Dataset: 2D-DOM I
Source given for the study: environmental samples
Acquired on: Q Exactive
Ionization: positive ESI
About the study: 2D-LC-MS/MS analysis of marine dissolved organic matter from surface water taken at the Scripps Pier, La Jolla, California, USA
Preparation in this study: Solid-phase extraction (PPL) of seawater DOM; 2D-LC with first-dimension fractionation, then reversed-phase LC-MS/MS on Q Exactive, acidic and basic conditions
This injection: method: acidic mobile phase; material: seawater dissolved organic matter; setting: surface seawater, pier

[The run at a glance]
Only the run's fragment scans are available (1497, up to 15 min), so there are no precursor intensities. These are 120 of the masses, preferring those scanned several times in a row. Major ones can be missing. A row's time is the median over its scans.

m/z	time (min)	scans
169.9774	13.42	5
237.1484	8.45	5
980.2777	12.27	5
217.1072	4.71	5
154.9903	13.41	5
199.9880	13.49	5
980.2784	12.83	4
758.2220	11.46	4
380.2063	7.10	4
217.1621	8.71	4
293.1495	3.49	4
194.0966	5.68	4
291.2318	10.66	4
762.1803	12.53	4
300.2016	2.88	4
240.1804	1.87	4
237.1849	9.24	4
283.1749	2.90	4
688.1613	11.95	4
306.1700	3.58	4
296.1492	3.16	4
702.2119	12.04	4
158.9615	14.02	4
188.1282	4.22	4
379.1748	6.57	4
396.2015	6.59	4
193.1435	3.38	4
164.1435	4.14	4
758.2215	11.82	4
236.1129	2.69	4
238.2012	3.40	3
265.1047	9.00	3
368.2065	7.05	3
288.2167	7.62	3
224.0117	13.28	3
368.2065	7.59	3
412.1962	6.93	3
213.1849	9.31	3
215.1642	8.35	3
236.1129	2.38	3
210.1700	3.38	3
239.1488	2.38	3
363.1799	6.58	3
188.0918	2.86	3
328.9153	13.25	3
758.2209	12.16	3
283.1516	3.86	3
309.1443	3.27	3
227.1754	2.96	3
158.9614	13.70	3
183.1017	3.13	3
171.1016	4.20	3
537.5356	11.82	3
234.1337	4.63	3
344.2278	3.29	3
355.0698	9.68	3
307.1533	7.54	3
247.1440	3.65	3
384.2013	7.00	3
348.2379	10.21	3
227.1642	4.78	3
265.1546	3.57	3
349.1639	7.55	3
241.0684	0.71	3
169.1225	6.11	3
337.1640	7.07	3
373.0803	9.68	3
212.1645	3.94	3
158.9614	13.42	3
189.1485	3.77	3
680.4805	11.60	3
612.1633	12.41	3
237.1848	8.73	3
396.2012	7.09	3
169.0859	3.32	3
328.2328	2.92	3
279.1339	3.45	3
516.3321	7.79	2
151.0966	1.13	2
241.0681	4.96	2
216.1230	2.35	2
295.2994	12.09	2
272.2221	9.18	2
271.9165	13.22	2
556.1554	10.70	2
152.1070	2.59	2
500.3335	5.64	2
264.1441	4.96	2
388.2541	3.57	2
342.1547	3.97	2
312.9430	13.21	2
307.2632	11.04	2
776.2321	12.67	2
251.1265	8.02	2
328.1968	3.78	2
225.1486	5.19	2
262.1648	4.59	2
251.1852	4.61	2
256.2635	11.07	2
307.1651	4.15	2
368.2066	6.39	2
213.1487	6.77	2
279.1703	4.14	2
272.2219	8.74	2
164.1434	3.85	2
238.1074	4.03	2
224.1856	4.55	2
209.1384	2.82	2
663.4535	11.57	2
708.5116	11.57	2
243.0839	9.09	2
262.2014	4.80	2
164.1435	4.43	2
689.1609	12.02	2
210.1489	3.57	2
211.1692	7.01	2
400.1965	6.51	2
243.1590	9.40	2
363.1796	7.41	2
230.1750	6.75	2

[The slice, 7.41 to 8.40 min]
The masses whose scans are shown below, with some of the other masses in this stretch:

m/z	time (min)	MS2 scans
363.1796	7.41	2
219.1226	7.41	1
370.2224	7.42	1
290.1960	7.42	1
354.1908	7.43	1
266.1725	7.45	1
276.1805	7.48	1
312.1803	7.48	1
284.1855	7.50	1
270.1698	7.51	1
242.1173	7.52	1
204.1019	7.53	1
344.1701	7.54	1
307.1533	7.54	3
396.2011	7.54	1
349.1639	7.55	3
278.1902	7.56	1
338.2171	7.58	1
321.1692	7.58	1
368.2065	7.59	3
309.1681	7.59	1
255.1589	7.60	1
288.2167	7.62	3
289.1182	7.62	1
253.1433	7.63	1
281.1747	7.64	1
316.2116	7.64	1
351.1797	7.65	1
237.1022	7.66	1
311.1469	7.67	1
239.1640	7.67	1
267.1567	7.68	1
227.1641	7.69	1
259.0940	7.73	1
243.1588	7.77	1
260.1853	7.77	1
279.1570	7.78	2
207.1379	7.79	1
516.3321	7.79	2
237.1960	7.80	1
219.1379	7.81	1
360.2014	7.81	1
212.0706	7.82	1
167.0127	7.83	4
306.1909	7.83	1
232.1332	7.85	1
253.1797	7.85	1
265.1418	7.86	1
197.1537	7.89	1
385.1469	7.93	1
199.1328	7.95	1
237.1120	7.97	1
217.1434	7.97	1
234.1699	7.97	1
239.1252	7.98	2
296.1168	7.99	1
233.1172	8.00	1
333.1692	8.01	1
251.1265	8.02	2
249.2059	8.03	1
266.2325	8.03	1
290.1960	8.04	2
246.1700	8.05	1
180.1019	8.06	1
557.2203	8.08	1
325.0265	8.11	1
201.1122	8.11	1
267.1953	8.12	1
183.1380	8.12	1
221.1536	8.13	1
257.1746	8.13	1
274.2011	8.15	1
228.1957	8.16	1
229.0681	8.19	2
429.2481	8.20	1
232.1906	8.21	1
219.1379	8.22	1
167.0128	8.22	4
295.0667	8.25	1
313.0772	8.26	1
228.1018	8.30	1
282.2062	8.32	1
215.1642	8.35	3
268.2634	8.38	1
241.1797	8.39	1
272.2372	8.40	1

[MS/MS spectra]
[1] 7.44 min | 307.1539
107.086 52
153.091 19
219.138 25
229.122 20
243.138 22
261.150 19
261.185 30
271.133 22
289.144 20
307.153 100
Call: The ion is C17H23O5+. (p = 1.00).
Structure candidates for C17H22O5 [M+H]+, most likely first: Tenulin, CC1CC2OC(=O)C3(C)C2C(OC3(C)O)C2(C)C(=O)C=CC12 0.28 | COC(=O)C1(C)CCCC2(C)C3=CC(=O)OCC34OC4CC12 0.10 | none of these 0.62
Assigned peaks: m/z 107.086 C8H11+ | m/z 153.091 C9H13O2+ | m/z 219.138 C14H19O2+ | m/z 229.122 C15H17O2+ | m/z 243.138 C16H19O2+ | m/z 261.150 C16H21O3+ | m/z 271.133 C17H19O3+ | m/z 289.144 C17H21O4+ | m/z 307.153 precursor

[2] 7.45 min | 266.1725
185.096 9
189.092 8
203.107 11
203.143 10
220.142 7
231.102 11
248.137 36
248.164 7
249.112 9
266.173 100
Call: Ion formula probably C13H25NNaO3+. Another ion of the same compound would help confirm this.

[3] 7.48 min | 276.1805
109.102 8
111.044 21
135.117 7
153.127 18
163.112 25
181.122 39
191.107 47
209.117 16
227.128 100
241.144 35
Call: Level 3: related to the [M+NH4]+ ion of 4-Oxododecanedioic acid, O=C(O)CCCCCCCC(=O)CCC(=O)O, with +CH2 (+14.0157 Da). Ion C13H26NO5+, neutral C13H22O5. The scaffold is a hypothesis.
Assigned peaks: m/z 109.102 C8H13+ | m/z 111.044 C6H7O2+ | m/z 135.117 C10H15+ | m/z 153.127 C10H17O+ | m/z 163.112 C11H15O+ | m/z 181.122 C11H17O2+ | m/z 191.107 C12H15O2+ | m/z 209.117 C12H17O3+ | m/z 227.128 C12H19O4+ | m/z 241.144 C13H21O4+

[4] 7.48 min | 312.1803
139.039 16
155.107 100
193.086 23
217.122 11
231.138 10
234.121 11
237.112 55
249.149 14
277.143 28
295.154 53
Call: Ion C16H26NO5+, likely [M+NH4]+ of C16H22O5; structure open. (p = 0.98).
Assigned peaks: m/z 139.039 C7H7O3+ | m/z 155.107 C9H15O2+ | m/z 193.086 C11H13O3+ | m/z 217.122 C14H17O2+ | m/z 231.138 C15H19O2+ | m/z 237.112 C13H17O4+ | m/z 249.149 C15H21O3+ | m/z 277.143 C16H21O4+ | m/z 295.154 C16H23O5+

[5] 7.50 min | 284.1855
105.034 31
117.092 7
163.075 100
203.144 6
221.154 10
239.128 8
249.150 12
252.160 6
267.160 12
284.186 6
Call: Ion C15H26NO4+, likely [M+NH4]+ of C15H22O4; structure open. Much of the strong signal is not assigned to this ion.

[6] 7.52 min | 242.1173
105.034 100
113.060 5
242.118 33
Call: The ion is C15H16NO2+. (p = 0.99).
Assigned peaks: m/z 105.034 C7H5O+ | m/z 113.060 C6H9O2+ | m/z 242.118 precursor

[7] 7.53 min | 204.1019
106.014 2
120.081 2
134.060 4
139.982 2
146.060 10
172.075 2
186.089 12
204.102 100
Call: The ion is C12H14NO2+. Another ion of the same compound would help confirm this. (p = 0.97).
Assigned peaks: m/z 120.081 C8H10N+ | m/z 134.060 C8H8NO+ | m/z 146.060 C9H8NO+ | m/z 172.075 C11H10NO+ | m/z 204.102 precursor

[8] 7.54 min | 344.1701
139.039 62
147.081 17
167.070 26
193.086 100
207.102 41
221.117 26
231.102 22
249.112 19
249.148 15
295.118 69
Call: Ion C16H26NO7+, likely [M+NH4]+ of C16H22O7; structure open. (p = 0.99).
Assigned peaks: m/z 139.039 C7H7O3+ | m/z 147.081 C10H11O+ | m/z 167.070 C9H11O3+ | m/z 193.086 C11H13O3+ | m/z 207.102 C12H15O3+ | m/z 221.117 C13H17O3+ | m/z 231.102 C14H15O3+ | m/z 249.112 C14H17O4+ | m/z 249.148 C15H21O3+ | m/z 295.118 C15H19O6+

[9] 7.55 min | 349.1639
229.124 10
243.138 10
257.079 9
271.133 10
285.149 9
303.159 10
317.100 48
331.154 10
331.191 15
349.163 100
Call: Losses from the precursor: H2O to 331.154, CH2O2 to 303.159, CH2O2 + H2O to 285.149. No confident formula. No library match.

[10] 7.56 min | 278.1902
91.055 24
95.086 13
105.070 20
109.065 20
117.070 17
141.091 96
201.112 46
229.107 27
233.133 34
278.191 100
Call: The ion is C20H24N+.

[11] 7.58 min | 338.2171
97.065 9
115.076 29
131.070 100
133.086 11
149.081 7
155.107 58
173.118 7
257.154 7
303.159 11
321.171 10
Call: Ranked ion formulas (unconfirmed): C15H32NO7+ 0.78. Top candidate: [M+NH4]+ of C15H28O7. If C15H32NO7+: fragments: 173.118 C9H17O3+, 155.107 C9H15O2+, 149.081 C6H13O4+, 133.086 C6H13O3+, 131.070 C6H11O3+, 115.076 C6H11O2+, 97.065 C6H9O+. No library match.

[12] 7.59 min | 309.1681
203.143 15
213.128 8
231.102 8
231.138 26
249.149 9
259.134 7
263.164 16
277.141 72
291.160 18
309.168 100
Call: Losses from the precursor: CH4O to 277.141, CH2O2 to 263.164. No confident formula. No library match.

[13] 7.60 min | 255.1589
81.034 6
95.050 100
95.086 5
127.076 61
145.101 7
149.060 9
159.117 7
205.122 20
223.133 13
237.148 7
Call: The ion is C14H23O4+. (p = 1.00).
Assigned peaks: m/z 81.034 C5H5O+ | m/z 95.050 C6H7O+ | m/z 95.086 C7H11+ | m/z 127.076 C7H11O2+ | m/z 145.101 C11H13+ | m/z 159.117 C12H15+ | m/z 205.122 C13H17O2+ | m/z 223.133 C13H19O3+ | m/z 237.148 C14H21O3+

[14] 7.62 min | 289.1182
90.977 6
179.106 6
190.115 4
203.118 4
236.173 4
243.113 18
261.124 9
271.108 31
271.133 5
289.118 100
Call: Ion C15H17N2O4+, likely [M+H]+ of C15H16N2O4; structure open. (p = 0.76).
Assigned peaks: m/z 203.118 C12H15N2O+ | m/z 243.113 C14H15N2O2+ | m/z 261.124 C14H17N2O3+ | m/z 271.108 C15H15N2O3+ | m/z 289.118 precursor

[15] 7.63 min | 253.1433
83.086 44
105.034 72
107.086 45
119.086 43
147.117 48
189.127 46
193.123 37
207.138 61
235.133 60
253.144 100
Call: Ion C14H21O4+, likely [M+H]+ of C14H20O4; structure open. (p = 0.83).
Assigned peaks: m/z 83.086 C6H11+ | m/z 105.034 C7H5O+ | m/z 107.086 C8H11+ | m/z 119.086 C9H11+ | m/z 147.117 C11H15+ | m/z 189.127 C13H17O+ | m/z 193.123 C12H17O2+ | m/z 207.138 C13H19O2+ | m/z 235.133 C14H19O3+ | m/z 253.144 precursor

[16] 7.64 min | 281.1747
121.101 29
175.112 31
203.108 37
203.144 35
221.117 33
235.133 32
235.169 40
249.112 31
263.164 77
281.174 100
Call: The ion is C16H25O4+. (p = 0.99).
Assigned peaks: m/z 121.101 C9H13+ | m/z 175.112 C12H15O+ | m/z 203.144 C14H19O+ | m/z 221.117 C13H17O3+ | m/z 235.133 C14H19O3+ | m/z 235.169 C15H23O2+ | m/z 263.164 C16H23O3+ | m/z 281.174 precursor

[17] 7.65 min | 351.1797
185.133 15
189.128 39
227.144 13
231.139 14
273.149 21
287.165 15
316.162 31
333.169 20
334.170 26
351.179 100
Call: Ion formula probably C19H27O6+. (p = 0.87).
Assigned peaks: m/z 185.133 C14H17+ | m/z 189.128 C13H17O+ | m/z 227.144 C16H19O+ | m/z 231.139 C15H19O2+ | m/z 273.149 C17H21O3+ | m/z 287.165 C18H23O3+ | m/z 351.179 precursor

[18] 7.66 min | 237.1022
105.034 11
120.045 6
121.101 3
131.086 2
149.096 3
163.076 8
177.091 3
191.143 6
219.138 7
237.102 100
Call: Fragments with one fitting formula: 149.096 C10H13O+, 131.086 C10H11+, 121.101 C9H13+. No confident formula. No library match.

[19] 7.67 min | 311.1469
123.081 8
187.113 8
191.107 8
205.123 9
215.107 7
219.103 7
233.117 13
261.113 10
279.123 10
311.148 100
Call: Fragments with one fitting formula: 123.081 C8H11O+. No confident formula. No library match.

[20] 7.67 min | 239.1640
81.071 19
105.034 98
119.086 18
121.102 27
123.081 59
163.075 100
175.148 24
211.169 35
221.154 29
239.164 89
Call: Ion C14H23O3+, likely [M+H]+ of C14H22O3; structure open. (p = 0.80).
Assigned peaks: m/z 81.071 C6H9+ | m/z 105.034 C7H5O+ | m/z 119.086 C9H11+ | m/z 121.102 C9H13+ | m/z 123.081 C8H11O+ | m/z 175.148 C13H19+ | m/z 211.169 C13H23O2+ | m/z 221.154 C14H21O2+ | m/z 239.164 precursor

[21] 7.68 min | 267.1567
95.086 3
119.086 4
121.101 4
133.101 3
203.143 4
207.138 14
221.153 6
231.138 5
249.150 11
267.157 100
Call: Ion C13H24NaO4+, likely [M+Na]+ of C13H24O4; structure open. Another ion of the same compound would help confirm this. (p = 0.79).
Assigned peaks: m/z 95.086 C7H11+ | m/z 119.086 C9H11+ | m/z 121.101 C9H13+ | m/z 133.101 C10H13+ | m/z 207.138 C13H19O2+ | m/z 267.157 precursor

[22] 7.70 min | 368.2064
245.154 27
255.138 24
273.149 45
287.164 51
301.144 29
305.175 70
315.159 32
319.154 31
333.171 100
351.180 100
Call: Ion C19H30NO6+, likely [M+NH4]+ of C19H26O6; structure open. (p = 0.96).
Assigned peaks: m/z 245.154 C16H21O2+ | m/z 255.138 C17H19O2+ | m/z 273.149 C17H21O3+ | m/z 287.164 C18H23O3+ | m/z 301.144 C18H21O4+ | m/z 305.175 C18H25O4+ | m/z 315.159 C19H23O4+ | m/z 319.154 C18H23O5+ | m/z 333.171 C19H25O5+

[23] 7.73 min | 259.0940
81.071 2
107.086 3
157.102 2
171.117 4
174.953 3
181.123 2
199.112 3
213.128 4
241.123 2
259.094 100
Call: Ion C13H16NaO4+, likely [M+Na]+ of C13H16O4; structure open.

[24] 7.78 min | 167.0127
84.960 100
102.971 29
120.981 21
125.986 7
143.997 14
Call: Likely inorganic or metal-containing ion. (p = 0.80)

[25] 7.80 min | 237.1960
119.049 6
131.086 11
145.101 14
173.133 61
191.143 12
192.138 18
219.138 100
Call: Ion formula probably C14H25N2O+. Another ion of the same compound would help confirm this.

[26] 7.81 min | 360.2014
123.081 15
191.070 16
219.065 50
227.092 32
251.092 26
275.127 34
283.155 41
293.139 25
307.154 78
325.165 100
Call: Ion formula probably C17H30NO7+. (p = 0.88).
Assigned peaks: m/z 123.081 C8H11O+ | m/z 191.070 C11H11O3+ | m/z 227.092 C11H15O5+ | m/z 283.155 C15H23O5+ | m/z 293.139 C16H21O5+ | m/z 307.154 C17H23O5+ | m/z 325.165 C17H25O6+

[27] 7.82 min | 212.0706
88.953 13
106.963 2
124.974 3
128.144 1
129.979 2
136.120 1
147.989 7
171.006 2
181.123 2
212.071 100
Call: No confident formula. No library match.

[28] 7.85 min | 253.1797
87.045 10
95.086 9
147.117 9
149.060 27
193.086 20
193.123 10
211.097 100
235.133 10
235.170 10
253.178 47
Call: Ion C15H25O3+, likely [M+H]+ of C15H24O3; structure open. Much of the strong signal is not assigned to this ion.

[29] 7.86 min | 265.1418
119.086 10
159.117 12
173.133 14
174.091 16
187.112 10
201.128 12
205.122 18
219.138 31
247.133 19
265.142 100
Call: Ion formula probably C13H22NaO4+. Another ion of the same compound would help confirm this. (p = 0.89).
Assigned peaks: m/z 119.086 C9H11+ | m/z 159.117 C12H15+ | m/z 173.133 C13H17+ | m/z 187.112 C13H15O+ | m/z 265.142 precursor

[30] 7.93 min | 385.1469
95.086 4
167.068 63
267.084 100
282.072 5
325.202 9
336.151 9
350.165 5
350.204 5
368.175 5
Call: Ion formula probably C16H26NaO9+. (p = 0.55).
Assigned peaks: m/z 95.086 C7H11+ | m/z 167.068 C7H12NaO3+ | m/z 267.084 C11H16NaO6+

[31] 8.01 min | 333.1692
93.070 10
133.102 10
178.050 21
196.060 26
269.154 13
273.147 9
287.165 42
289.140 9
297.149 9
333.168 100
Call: Losses from the precursor: 2 H2O to 297.149, CH2O2 to 287.165, CH2O2 + H2O to 269.154. Fragments with one fitting formula: 133.102 C10H13+, 93.070 C7H9+. No confident formula. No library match.

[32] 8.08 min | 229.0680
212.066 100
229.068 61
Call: Ion C14H13OS+, likely [M+H]+ of C14H12OS; structure open. (p = 0.77).
Structure candidates for C14H12OS [M+H]+, most likely first: 2,8-dimethyldibenzothiophene 5-oxide, Cc1ccc2c(c1)-c1cc(C)ccc1S2=O 0.17 | 2-methyl-9H-thioxanthene 10-oxide, Cc1ccc2c(c1)Cc1ccccc1S2=O 0.05 | 2-methylsulfinyl-9H-fluorene, CS(=O)c1ccc2c(c1)Cc1ccccc1-2 0.03 | 3,7-dimethyldibenzothiophene 5-oxide, Cc1ccc2c(c1)S(=O)c1cc(C)ccc1-2 0.03 | none of these 0.72
Assigned peaks: m/z 212.066 C14H12S+• | m/z 229.068 precursor

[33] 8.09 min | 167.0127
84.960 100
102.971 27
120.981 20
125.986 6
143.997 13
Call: Likely inorganic or metal-containing ion. (p = 0.80)

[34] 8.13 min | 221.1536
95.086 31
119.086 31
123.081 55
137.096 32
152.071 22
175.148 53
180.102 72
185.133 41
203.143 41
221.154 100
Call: The ion is C14H21O2+. (p = 1.00).
Assigned peaks: m/z 95.086 C7H11+ | m/z 119.086 C9H11+ | m/z 123.081 C8H11O+ | m/z 137.096 C9H13O+ | m/z 175.148 C13H19+ | m/z 185.133 C14H17+ | m/z 203.143 C14H19O+ | m/z 221.154 precursor

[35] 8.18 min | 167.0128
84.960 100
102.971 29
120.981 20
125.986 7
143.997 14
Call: Likely inorganic or metal-containing ion. (p = 0.80)

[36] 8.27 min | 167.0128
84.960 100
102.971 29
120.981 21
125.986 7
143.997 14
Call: Likely inorganic or metal-containing ion. (p = 0.80)

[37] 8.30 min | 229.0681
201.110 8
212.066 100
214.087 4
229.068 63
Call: Ion C14H13OS+, likely [M+H]+ of C14H12OS; structure open. A better scan would help confirm this. (p = 0.91).
Structure candidates for C14H12OS [M+H]+, most likely first: tibenzate, O=C(SCc1ccccc1)c1ccccc1 0.44 | S-(4-methylphenyl) benzenecarbothioate, Cc1ccc(SC(=O)c2ccccc2)cc1 0.09 | (3-methylsulfanylphenyl)-phenylmethanone, CSc1cccc(C(=O)c2ccccc2)c1 0.04 | none of these 0.43
Assigned peaks: m/z 212.066 C14H12S+• | m/z 229.068 precursor

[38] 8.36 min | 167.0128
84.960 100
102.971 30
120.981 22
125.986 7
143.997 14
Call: Likely inorganic or metal-containing ion. (p = 0.80)

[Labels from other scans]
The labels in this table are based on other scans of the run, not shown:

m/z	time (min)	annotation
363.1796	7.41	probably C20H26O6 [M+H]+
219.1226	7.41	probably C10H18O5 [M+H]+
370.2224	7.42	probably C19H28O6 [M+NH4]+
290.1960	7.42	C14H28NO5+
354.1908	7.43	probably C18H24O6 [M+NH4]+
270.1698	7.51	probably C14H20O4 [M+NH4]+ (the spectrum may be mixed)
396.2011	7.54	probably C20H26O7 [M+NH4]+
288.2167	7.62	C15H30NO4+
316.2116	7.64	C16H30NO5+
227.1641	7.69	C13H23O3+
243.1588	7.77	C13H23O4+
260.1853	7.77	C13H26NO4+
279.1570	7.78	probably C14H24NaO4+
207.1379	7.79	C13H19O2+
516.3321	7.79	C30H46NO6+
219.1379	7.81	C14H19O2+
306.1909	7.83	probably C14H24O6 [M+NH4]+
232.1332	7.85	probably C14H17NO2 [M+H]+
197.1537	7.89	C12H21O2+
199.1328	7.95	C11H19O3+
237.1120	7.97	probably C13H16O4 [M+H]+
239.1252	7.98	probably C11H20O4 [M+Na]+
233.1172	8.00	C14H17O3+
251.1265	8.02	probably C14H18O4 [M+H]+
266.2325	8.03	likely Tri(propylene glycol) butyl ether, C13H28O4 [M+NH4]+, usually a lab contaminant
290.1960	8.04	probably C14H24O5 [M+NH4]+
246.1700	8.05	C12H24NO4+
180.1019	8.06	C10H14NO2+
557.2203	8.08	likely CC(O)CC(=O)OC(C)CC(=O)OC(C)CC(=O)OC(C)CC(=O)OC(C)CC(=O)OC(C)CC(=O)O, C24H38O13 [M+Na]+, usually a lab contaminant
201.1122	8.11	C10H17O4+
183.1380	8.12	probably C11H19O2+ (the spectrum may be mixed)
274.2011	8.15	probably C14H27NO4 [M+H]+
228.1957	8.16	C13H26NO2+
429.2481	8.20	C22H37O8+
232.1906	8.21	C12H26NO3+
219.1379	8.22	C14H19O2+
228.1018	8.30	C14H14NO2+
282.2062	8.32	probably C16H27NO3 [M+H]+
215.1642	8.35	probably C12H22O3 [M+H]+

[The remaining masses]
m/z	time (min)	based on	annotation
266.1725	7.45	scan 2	tentatively C13H25NNaO3+
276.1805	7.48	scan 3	probably C13H22O5 [M+NH4]+
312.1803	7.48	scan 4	probably C16H22O5 [M+NH4]+
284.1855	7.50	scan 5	probably C15H22O4 [M+NH4]+ (the spectrum may be mixed)
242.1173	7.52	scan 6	C15H16NO2+
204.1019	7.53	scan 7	probably C12H14NO2+
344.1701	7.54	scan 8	probably C16H22O7 [M+NH4]+
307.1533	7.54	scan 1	C17H23O5+
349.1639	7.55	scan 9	unknown
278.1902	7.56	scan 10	probably C20H24N+
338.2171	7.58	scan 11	unknown
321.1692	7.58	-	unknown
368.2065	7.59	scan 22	probably C19H26O6 [M+NH4]+
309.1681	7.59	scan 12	unknown
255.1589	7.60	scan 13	C14H23O4+
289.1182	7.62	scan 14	probably C15H16N2O4 [M+H]+
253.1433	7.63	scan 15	probably C14H20O4 [M+H]+
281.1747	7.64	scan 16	C16H25O4+
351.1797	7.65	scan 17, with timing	probably [M+H]+ of the molecule that gives 368.2065 (C19H26O6)
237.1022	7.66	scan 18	unknown
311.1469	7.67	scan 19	unknown
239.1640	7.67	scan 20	probably C14H22O3 [M+H]+
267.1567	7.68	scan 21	probably C13H24O4 [M+Na]+
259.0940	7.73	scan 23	probably C13H16O4 [M+Na]+
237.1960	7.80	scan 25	tentatively C14H25N2O+
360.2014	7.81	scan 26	tentatively C17H30NO7+
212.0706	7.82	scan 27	unknown
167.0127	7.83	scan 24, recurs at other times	probably an inorganic or metal-containing ion (perhaps background, or a peak's tail)
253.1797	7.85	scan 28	probably C15H24O3 [M+H]+ (the spectrum may be mixed)
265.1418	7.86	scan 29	tentatively C13H22NaO4+
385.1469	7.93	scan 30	tentatively C16H26NaO9+
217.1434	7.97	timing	probably [M+H]+ of the molecule that gives 239.1252 (C11H20O4)
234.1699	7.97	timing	probably [M+NH4]+ of the molecule that gives 239.1252 (C11H20O4)
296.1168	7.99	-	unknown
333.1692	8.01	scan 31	unknown
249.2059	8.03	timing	probably [M+H]+ of the molecule that gives 266.2325 (likely Tri(propylene glycol) butyl ether), usually a lab contaminant
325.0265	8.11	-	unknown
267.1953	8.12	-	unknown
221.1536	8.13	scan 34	C14H21O2+
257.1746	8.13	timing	probably [M+H-NH3]+ of the molecule that gives 274.2011 (C14H27NO4)
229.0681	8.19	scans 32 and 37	probably C14H12OS [M+H]+
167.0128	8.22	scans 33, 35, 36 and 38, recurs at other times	probably an inorganic or metal-containing ion (perhaps background, or a peak's tail)
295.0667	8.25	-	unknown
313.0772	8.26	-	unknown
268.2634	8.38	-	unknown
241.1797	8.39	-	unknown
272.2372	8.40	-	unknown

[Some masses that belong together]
- At 7.59 min, 2 masses probably come from one molecule, C19H26O6: 368.2065 [M+NH4]+ and 351.1797 [M+H]+.
- At 7.98 min, 3 masses probably come from one molecule, C11H20O4: 239.1252 [M+Na]+, 217.1434 [M+H]+ and 234.1699 [M+NH4]+.
- At 8.03 min, 2 masses probably come from one molecule, likely Tri(propylene glycol) butyl ether (C13H28O4), usually a lab contaminant: 266.2325 [M+NH4]+ and 249.2059 [M+H]+.
- At 8.15 min, 2 masses probably come from one molecule, C14H27NO4: 274.2011 [M+H]+ and 257.1746 [M+H-NH3]+.